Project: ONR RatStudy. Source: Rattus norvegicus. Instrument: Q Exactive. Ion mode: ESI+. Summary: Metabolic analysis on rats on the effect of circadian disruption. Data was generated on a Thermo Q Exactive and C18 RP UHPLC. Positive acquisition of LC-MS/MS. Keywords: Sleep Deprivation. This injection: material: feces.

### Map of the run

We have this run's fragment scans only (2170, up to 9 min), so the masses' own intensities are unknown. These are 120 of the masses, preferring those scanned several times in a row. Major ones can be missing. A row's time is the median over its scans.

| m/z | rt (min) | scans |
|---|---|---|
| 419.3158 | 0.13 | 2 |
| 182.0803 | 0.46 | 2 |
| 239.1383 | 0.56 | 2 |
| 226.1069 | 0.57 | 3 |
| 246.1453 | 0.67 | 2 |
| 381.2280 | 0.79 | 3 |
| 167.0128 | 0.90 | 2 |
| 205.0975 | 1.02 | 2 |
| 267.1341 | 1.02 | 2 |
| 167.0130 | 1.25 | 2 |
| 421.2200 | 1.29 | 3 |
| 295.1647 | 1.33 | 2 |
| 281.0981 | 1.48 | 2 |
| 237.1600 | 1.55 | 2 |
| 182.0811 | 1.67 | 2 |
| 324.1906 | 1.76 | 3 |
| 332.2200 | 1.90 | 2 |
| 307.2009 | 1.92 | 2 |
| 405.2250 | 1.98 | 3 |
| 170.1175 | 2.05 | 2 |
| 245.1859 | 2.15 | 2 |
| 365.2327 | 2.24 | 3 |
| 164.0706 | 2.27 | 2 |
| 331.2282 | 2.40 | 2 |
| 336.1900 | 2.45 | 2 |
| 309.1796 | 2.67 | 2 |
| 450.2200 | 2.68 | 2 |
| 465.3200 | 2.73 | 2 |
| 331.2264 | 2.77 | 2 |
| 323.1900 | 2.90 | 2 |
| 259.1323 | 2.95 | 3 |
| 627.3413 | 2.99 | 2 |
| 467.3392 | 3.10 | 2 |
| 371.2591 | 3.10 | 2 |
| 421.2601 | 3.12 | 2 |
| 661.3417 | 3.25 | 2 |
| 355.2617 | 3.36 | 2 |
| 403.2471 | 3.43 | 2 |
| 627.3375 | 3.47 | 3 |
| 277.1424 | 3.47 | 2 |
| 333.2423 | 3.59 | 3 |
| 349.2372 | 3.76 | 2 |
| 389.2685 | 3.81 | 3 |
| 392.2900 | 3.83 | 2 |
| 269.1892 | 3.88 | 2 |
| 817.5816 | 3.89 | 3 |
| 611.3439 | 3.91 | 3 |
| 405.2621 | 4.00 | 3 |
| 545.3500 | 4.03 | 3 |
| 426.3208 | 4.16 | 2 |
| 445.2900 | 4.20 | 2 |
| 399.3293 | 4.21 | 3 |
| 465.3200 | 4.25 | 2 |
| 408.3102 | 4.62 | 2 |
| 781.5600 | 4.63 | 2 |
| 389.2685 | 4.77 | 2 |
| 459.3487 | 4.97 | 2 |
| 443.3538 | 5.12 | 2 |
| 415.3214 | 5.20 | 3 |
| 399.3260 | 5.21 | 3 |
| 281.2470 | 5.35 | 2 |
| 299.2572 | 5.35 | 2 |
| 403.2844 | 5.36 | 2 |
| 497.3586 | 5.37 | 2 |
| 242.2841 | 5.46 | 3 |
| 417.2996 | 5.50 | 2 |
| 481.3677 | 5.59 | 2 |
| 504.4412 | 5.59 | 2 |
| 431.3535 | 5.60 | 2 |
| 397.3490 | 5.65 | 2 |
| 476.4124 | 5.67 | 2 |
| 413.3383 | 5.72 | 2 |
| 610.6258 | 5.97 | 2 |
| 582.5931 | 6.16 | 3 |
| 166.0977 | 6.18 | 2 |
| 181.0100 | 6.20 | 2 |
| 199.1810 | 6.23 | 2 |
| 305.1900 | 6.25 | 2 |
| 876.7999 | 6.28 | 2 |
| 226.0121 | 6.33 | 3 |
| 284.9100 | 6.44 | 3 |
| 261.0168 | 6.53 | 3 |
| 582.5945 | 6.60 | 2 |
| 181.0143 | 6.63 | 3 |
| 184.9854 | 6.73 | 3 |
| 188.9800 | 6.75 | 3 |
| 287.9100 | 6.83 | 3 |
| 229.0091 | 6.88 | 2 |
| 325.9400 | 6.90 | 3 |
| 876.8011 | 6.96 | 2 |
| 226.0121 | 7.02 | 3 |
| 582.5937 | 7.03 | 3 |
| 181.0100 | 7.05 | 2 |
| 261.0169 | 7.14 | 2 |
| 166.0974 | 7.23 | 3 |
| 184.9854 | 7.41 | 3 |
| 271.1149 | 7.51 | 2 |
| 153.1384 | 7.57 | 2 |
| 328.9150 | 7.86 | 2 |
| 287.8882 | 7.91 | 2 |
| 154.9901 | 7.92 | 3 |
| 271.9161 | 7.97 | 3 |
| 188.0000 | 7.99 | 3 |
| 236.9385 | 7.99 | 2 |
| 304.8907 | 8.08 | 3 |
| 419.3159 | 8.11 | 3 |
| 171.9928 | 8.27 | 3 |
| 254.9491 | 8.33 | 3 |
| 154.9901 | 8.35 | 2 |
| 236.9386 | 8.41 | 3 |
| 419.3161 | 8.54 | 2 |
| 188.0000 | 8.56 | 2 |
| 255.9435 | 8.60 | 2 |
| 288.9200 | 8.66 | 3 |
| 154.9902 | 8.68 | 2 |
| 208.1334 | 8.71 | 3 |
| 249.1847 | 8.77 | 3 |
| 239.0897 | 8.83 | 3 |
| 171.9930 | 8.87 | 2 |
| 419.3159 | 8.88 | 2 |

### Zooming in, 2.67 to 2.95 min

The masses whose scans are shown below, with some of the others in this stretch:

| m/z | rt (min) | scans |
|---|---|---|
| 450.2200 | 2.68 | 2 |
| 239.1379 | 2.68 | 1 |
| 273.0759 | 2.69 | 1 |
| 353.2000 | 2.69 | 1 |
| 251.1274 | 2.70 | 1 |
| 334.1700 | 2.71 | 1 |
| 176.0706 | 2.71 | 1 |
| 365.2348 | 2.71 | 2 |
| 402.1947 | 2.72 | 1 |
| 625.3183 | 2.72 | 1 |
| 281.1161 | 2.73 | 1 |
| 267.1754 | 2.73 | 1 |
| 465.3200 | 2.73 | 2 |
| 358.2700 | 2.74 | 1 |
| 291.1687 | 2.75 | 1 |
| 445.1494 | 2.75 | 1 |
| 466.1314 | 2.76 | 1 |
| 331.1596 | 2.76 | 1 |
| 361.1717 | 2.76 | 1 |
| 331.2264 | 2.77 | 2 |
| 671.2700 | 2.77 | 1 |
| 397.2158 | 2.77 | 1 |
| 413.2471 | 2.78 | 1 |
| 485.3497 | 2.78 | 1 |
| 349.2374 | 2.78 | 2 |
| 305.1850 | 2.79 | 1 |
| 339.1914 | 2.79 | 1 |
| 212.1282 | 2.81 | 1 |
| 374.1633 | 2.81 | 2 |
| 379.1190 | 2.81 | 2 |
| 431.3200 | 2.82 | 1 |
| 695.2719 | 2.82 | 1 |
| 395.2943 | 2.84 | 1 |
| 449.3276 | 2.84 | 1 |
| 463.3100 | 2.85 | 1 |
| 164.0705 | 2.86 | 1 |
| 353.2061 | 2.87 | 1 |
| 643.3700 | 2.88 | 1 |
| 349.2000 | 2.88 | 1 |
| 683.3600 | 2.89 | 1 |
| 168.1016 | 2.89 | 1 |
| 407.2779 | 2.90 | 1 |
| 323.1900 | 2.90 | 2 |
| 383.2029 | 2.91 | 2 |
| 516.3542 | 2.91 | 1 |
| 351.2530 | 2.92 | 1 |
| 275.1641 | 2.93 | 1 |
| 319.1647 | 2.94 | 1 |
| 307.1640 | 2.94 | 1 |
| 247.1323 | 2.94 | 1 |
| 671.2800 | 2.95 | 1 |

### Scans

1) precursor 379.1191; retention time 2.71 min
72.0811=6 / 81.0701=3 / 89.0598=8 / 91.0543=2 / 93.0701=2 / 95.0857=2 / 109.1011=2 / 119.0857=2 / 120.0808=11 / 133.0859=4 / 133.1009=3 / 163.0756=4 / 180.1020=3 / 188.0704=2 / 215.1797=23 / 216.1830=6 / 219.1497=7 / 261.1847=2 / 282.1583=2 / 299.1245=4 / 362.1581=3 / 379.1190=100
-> Low-mass fragments fit 120.0808 C8H10N+, 119.0857 C9H11+, 109.1011 C8H13+, 95.0857 C7H11+, 93.0701 C7H9+, 91.0543 C7H7+, 89.0598 C4H9O2+, 81.0701 C6H9+, 72.0811 C4H10N+.

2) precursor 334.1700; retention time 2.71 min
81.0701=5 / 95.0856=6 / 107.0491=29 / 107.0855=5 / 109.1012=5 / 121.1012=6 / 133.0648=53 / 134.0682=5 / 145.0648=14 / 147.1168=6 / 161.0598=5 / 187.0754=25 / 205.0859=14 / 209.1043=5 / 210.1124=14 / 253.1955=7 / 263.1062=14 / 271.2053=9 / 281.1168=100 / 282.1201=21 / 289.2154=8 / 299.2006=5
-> Low-mass fragments fit 147.1168 C11H15+, 109.1012 C8H13+, 107.0855 C8H11+, 95.0856 C7H11+.

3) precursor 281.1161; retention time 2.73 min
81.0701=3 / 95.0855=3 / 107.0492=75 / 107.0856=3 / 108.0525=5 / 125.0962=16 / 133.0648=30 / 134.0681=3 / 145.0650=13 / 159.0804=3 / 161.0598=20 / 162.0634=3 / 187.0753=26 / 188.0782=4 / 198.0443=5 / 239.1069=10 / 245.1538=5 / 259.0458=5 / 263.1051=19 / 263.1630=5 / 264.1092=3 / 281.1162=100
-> The ion is C18H17O3+. Estimated probability 1.00.
Annotated peaks: 107.0492 = C7H7O+ | 107.0856 = C8H11+ | 133.0648 = C9H9O+ | 145.0650 = C10H9O+ | 159.0804 = C11H11O+ | 161.0598 = C10H9O2+ | 187.0753 = C12H11O2+ | 239.1069 = C16H15O2+ | 263.1051 = C18H15O2+ | 281.1162 = C18H17O3+ precursor
Chance of each structure: Enterolactone, O=C1OCC(Cc2cccc(O)c2)C1Cc1cccc(O)c1 as [M+H-H2O]+ 24% | O=CC(=Cc1ccc(O)cc1)CC=Cc1ccc(O)cc1 as [M+H]+ 9% | not listed 67%

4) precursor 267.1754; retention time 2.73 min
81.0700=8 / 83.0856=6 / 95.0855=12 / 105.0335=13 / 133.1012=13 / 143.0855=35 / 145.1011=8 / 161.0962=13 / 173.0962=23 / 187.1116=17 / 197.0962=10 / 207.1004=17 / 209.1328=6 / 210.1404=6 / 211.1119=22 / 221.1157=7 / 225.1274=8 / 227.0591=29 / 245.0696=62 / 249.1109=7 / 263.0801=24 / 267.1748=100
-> Neutral losses: C3H6 to 225.1274, C4H8 to 211.1119. Low-mass fragments fit 145.1011 C11H13+, 143.0855 C11H11+, 95.0855 C7H11+, 83.0856 C6H11+, 81.0700 C6H9+.

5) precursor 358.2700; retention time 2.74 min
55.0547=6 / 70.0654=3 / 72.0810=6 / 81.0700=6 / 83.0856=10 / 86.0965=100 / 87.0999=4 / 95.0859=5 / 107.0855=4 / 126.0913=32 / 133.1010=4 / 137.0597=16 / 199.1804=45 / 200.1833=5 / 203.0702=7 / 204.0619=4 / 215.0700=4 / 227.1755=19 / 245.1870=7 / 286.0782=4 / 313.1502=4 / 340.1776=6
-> [M+H]+ of C18H35N3O4; a weak lead is Leu-Leu-Ile, CCC(C)C(NC(=O)C(CC(C)C)NC(=O)C(N)CC(C)C)C(=O)O or something close to it. Estimated probability 0.50.
Annotated peaks: 55.0547 = C4H7+ | 72.0810 = C4H10N+ | 81.0700 = C6H9+ | 83.0856 = C6H11+ | 86.0965 = C5H12N+ | 95.0859 = C7H11+ | 126.0913 = C7H12NO+ | 137.0597 = C8H9O2+ | 199.1804 = C11H23N2O+ | 227.1755 = C12H23N2O2+ | 245.1870 = C12H25N2O3+

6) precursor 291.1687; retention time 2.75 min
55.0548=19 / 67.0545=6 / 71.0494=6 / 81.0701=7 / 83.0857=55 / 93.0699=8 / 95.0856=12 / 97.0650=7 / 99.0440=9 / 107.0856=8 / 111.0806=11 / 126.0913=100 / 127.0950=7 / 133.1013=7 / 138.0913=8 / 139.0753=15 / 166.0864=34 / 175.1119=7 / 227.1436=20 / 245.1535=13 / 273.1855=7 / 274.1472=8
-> Formula candidates: C16H23N2O3+ 0.15. Low-mass fragments fit 107.0856 C8H11+, 95.0856 C7H11+, 93.0699 C7H9+, 83.0857 C6H11+, 81.0701 C6H9+, 67.0545 C5H7+, 55.0548 C4H7+.

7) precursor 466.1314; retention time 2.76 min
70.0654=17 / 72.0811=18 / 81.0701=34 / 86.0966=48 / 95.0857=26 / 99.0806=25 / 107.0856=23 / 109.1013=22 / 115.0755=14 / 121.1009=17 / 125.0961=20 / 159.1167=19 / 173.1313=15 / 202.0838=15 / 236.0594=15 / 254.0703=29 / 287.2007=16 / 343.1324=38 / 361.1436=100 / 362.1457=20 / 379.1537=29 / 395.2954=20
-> Formula candidates: C25H24NO6S+ 0.14. Low-mass fragments fit 159.1167 C12H15+, 109.1013 C8H13+, 107.0856 C8H11+, 95.0857 C7H11+, 86.0966 C5H12N+, 81.0701 C6H9+, 72.0811 C4H10N+, 70.0654 C4H8N+.

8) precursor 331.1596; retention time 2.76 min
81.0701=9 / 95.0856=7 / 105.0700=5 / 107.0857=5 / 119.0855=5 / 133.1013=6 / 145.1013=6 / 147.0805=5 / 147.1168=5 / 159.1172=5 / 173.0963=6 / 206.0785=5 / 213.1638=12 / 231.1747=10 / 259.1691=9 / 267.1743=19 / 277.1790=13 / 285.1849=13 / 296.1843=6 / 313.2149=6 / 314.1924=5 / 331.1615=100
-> Low-mass fragments fit 159.1172 C12H15+, 147.1168 C11H15+, 145.1013 C11H13+, 119.0855 C9H11+, 107.0857 C8H11+, 105.0700 C8H9+, 95.0856 C7H11+, 81.0701 C6H9+.

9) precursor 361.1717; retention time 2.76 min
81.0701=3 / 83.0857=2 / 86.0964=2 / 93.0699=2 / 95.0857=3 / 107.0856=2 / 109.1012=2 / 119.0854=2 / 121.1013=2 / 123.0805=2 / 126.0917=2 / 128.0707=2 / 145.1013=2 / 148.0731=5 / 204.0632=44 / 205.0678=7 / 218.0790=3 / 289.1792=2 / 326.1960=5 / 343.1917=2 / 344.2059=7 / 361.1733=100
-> Low-mass fragments fit 107.0856 C8H11+, 95.0857 C7H11+, 81.0701 C6H9+.

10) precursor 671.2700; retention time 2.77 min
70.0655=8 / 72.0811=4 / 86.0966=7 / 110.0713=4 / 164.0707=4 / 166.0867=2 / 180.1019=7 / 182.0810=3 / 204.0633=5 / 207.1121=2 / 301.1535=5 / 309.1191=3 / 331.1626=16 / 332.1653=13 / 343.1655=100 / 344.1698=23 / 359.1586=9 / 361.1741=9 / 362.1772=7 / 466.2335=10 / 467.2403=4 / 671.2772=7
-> Low-mass fragments fit 86.0966 C5H12N+, 70.0655 C4H8N+.

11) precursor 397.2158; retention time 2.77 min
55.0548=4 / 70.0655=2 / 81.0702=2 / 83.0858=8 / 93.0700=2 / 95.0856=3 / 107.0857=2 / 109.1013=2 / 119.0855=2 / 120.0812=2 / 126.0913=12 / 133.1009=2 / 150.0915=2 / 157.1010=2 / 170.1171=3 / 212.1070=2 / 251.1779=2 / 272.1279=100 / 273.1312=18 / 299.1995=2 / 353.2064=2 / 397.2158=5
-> Ion formula probably C23H29N2O4+. Estimated probability 0.75.
Annotated peaks: 83.0858 = C6H11+ | 126.0913 = C7H12NO+ | 272.1279 = C16H18NO3+ | 397.2158 = C23H29N2O4+ precursor

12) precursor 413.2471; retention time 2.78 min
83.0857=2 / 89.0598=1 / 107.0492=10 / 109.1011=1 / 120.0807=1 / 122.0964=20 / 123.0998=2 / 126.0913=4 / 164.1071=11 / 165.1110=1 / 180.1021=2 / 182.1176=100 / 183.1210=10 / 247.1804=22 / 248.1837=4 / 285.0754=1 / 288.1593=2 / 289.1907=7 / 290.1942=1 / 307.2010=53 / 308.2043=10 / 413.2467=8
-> Ion formula probably C24H33N2O4+. Estimated probability 0.79.
Annotated peaks: 107.0492 = C7H7O+ | 122.0964 = C8H12N+ | 126.0913 = C7H12NO+ | 164.1071 = C10H14NO+ | 182.1176 = C10H16NO2+ | 247.1804 = C15H23N2O+ | 289.1907 = C17H25N2O2+ | 307.2010 = C17H27N2O3+ | 413.2467 = C24H33N2O4+ precursor

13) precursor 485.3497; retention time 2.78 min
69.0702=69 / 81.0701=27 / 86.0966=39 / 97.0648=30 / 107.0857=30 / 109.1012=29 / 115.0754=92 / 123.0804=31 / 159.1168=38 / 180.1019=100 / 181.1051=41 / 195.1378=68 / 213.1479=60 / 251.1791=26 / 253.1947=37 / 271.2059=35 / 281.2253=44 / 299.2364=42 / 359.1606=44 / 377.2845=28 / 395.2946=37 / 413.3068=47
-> Low-mass fragments fit 159.1168 C12H15+, 109.1012 C8H13+, 107.0857 C8H11+, 86.0966 C5H12N+, 81.0701 C6H9+, 69.0702 C5H9+.

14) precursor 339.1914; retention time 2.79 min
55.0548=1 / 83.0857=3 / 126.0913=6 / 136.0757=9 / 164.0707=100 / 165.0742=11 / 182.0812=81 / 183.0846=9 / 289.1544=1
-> Ion formula probably C20H28NaO3+. Another ion of the same compound would help confirm this. Some main peaks are unassigned, so the spectrum may be mixed.

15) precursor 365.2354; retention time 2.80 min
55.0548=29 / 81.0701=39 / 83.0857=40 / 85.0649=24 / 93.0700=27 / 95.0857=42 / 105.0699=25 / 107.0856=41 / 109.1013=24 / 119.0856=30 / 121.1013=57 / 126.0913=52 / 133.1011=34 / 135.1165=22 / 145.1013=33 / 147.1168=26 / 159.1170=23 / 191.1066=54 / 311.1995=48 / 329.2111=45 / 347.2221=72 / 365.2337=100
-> Formula candidates: C20H34N2O2P+ 0.12. Low-mass fragments fit 159.1170 C12H15+, 147.1168 C11H15+, 145.1013 C11H13+, 135.1165 C10H15+, 119.0856 C9H11+, 109.1013 C8H13+, 107.0856 C8H11+, 105.0699 C8H9+, 95.0857 C7H11+, 93.0700 C7H9+, 83.0857 C6H11+, 81.0701 C6H9+, 55.0548 C4H7+.

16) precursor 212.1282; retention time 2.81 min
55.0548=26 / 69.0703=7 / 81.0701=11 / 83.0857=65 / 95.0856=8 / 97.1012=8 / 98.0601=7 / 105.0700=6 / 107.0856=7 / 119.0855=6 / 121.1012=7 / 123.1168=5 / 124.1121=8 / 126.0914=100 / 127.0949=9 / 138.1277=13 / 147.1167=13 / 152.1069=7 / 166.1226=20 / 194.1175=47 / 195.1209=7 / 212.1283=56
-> The ion is C11H18NO3+. Estimated probability 1.00.
Annotated peaks: 55.0548 = C4H7+ | 69.0703 = C5H9+ | 81.0701 = C6H9+ | 83.0857 = C6H11+ | 95.0856 = C7H11+ | 97.1012 = C7H13+ | 98.0601 = C5H8NO+ | 105.0700 = C8H9+ | 107.0856 = C8H11+ | 119.0855 = C9H11+ | 123.1168 = C9H15+ | 124.1121 = C8H14N+ | 126.0914 = C7H12NO+ | 138.1277 = C9H16N+ | 152.1069 = C9H14NO+ | 166.1226 = C10H16NO+ | 194.1175 = C11H16NO2+ | 212.1283 = C11H18NO3+ precursor

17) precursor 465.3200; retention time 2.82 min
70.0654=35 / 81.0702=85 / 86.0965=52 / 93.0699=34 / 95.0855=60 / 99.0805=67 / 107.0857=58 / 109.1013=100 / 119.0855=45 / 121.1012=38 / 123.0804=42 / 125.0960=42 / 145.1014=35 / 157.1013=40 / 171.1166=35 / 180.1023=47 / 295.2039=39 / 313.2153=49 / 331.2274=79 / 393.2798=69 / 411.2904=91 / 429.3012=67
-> Neutral losses: 2 H2O to 429.3012, 3 H2O to 411.2904. Low-mass fragments fit 171.1166 C13H15+, 157.1013 C12H13+, 145.1014 C11H13+, 119.0855 C9H11+, 109.1013 C8H13+, 107.0857 C8H11+, 95.0855 C7H11+, 93.0699 C7H9+, 86.0965 C5H12N+, 81.0702 C6H9+, 70.0654 C4H8N+.

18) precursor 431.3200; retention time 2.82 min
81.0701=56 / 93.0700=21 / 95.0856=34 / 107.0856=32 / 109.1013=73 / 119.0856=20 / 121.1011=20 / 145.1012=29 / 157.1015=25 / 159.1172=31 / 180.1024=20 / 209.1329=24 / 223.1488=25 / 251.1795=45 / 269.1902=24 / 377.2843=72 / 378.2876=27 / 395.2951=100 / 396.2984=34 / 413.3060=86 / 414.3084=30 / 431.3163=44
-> Low-mass fragments fit 159.1172 C12H15+, 157.1015 C12H13+, 145.1012 C11H13+, 119.0856 C9H11+, 109.1013 C8H13+, 107.0856 C8H11+, 95.0856 C7H11+, 93.0700 C7H9+, 81.0701 C6H9+.

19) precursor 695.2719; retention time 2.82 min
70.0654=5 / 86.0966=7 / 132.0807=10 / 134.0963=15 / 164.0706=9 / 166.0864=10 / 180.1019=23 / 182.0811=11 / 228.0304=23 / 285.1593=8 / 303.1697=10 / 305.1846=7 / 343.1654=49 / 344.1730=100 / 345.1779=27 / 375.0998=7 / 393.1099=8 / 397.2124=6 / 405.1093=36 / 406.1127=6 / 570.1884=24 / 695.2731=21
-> Ion formula probably C37H43O13+. Another ion of the same compound would help confirm this. Some main peaks are unassigned, so the spectrum may be mixed.

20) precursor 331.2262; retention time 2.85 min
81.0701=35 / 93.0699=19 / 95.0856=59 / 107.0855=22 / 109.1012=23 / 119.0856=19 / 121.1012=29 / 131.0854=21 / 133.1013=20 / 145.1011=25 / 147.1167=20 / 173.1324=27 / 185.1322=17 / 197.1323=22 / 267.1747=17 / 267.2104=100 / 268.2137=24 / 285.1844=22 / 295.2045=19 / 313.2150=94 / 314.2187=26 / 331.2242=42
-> Neutral losses: H2O to 313.2150, 2 H2O to 295.2045, C2H6O to 285.1844, CH2O2 + H2O to 267.2104. Low-mass fragments fit 173.1324 C13H17+, 147.1167 C11H15+, 145.1011 C11H13+, 131.0854 C10H11+, 119.0856 C9H11+, 109.1012 C8H13+, 107.0855 C8H11+, 95.0856 C7H11+, 93.0699 C7H9+, 81.0701 C6H9+.

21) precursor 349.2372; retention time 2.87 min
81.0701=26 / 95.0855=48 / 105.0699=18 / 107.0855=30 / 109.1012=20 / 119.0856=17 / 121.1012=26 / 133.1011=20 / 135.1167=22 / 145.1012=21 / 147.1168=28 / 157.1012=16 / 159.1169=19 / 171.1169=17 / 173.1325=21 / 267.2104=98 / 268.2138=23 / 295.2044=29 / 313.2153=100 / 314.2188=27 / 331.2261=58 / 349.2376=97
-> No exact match. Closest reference: aphidicolin, CC1(CO)C(O)CCC2(C)C1CCC1CC3CC12CCC3(O)CO ([M+H-H2O]+ 321.2424), shifted by +27.9949 (+CO). 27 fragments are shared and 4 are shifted. That gives C21H33O4+. The link is tentative.
Annotated peaks: 81.0701 = C6H9+ | 95.0855 = C7H11+ | 105.0699 = C8H9+ | 107.0855 = C8H11+ | 109.1012 = C8H13+ | 119.0856 = C9H11+ | 135.1167 = C10H15+ | 145.1012 = C11H13+ | 147.1168 = C11H15+ | 157.1012 = C12H13+ | 159.1169 = C12H15+ | 171.1169 = C13H15+ | 173.1325 = C13H17+ | 267.2104 = C20H27+ | 295.2044 = C21H27O+ | 313.2153 = C21H29O2+ | 331.2261 = C21H31O3+ | 349.2376 = C21H33O4+ precursor

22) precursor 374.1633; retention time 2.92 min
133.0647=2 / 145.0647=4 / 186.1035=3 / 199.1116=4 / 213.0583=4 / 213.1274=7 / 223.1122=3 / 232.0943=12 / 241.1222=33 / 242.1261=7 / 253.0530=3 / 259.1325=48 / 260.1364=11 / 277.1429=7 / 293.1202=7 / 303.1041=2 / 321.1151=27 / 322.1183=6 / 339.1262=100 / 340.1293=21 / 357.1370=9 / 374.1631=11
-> Likely formula C17H24O6S ([M+NH4]+, ion C17H28NO6S+). Estimated probability 0.96.
Annotated peaks: 199.1116 = C14H15O+ | 213.0583 = C10H13O3S+ | 213.1274 = C15H17O+ | 241.1222 = C16H17O2+ | 259.1325 = C16H19O3+ | 277.1429 = C16H21O4+ | 293.1202 = C16H21O3S+ | 321.1151 = C17H21O4S+ | 339.1262 = C17H23O5S+ | 357.1370 = C17H25O6S+ | 374.1631 = C17H28NO6S+ precursor

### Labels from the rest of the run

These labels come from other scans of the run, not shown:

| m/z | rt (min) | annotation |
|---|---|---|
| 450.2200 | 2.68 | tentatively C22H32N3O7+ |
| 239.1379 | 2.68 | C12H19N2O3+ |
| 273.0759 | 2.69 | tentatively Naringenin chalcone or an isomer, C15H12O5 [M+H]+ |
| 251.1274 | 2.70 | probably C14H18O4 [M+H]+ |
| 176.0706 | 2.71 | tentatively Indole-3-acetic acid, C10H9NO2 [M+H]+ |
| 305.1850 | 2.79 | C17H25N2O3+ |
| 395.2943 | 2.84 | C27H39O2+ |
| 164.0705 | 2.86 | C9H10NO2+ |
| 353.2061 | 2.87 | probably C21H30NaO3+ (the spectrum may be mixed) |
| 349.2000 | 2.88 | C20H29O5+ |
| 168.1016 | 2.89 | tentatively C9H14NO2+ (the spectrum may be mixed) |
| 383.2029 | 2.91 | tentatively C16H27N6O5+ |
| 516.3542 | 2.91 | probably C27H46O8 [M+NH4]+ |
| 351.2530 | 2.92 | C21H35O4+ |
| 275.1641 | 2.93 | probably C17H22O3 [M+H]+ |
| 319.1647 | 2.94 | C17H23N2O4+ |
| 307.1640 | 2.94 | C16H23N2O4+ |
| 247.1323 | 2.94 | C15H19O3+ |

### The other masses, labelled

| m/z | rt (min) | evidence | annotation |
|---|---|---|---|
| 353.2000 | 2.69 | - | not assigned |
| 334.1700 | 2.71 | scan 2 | not assigned |
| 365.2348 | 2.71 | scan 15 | not assigned |
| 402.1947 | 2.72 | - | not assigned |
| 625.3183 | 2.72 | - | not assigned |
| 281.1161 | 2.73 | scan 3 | C18H17O3+ |
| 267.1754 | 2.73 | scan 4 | not assigned |
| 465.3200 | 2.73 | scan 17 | not assigned |
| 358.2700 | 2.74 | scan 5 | tentatively Leu-Leu-Ile or an isomer, C18H35N3O4 [M+H]+ |
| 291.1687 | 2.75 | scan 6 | not assigned |
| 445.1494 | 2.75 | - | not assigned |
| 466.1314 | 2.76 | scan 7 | not assigned |
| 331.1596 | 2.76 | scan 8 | not assigned |
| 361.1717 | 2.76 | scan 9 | not assigned |
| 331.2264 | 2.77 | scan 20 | not assigned |
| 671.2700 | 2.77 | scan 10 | not assigned |
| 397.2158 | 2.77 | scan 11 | tentatively C23H29N2O4+ |
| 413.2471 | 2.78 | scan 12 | tentatively C24H33N2O4+ |
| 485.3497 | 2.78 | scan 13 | not assigned |
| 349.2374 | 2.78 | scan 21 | C21H33O4+ |
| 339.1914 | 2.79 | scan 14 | tentatively C20H28NaO3+ (the spectrum may be mixed) |
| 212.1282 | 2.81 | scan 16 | C11H18NO3+ |
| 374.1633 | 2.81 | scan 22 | probably C17H24O6S [M+NH4]+ |
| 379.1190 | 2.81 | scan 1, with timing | probably [M+Na]+ of the molecule that gives 374.1633 (C17H24O6S) |
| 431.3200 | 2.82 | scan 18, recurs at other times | not assigned (perhaps background, or a peak's tail) |
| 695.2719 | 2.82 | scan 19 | tentatively C37H43O13+ (the spectrum may be mixed) |
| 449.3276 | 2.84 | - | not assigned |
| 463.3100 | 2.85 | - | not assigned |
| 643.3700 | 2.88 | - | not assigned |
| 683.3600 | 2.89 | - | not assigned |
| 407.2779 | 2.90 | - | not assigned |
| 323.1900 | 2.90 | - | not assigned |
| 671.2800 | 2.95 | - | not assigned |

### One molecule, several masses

- At 2.81 min, 2 masses probably come from one molecule, C17H24O6S: 374.1633 [M+NH4]+ and 379.1190 [M+Na]+.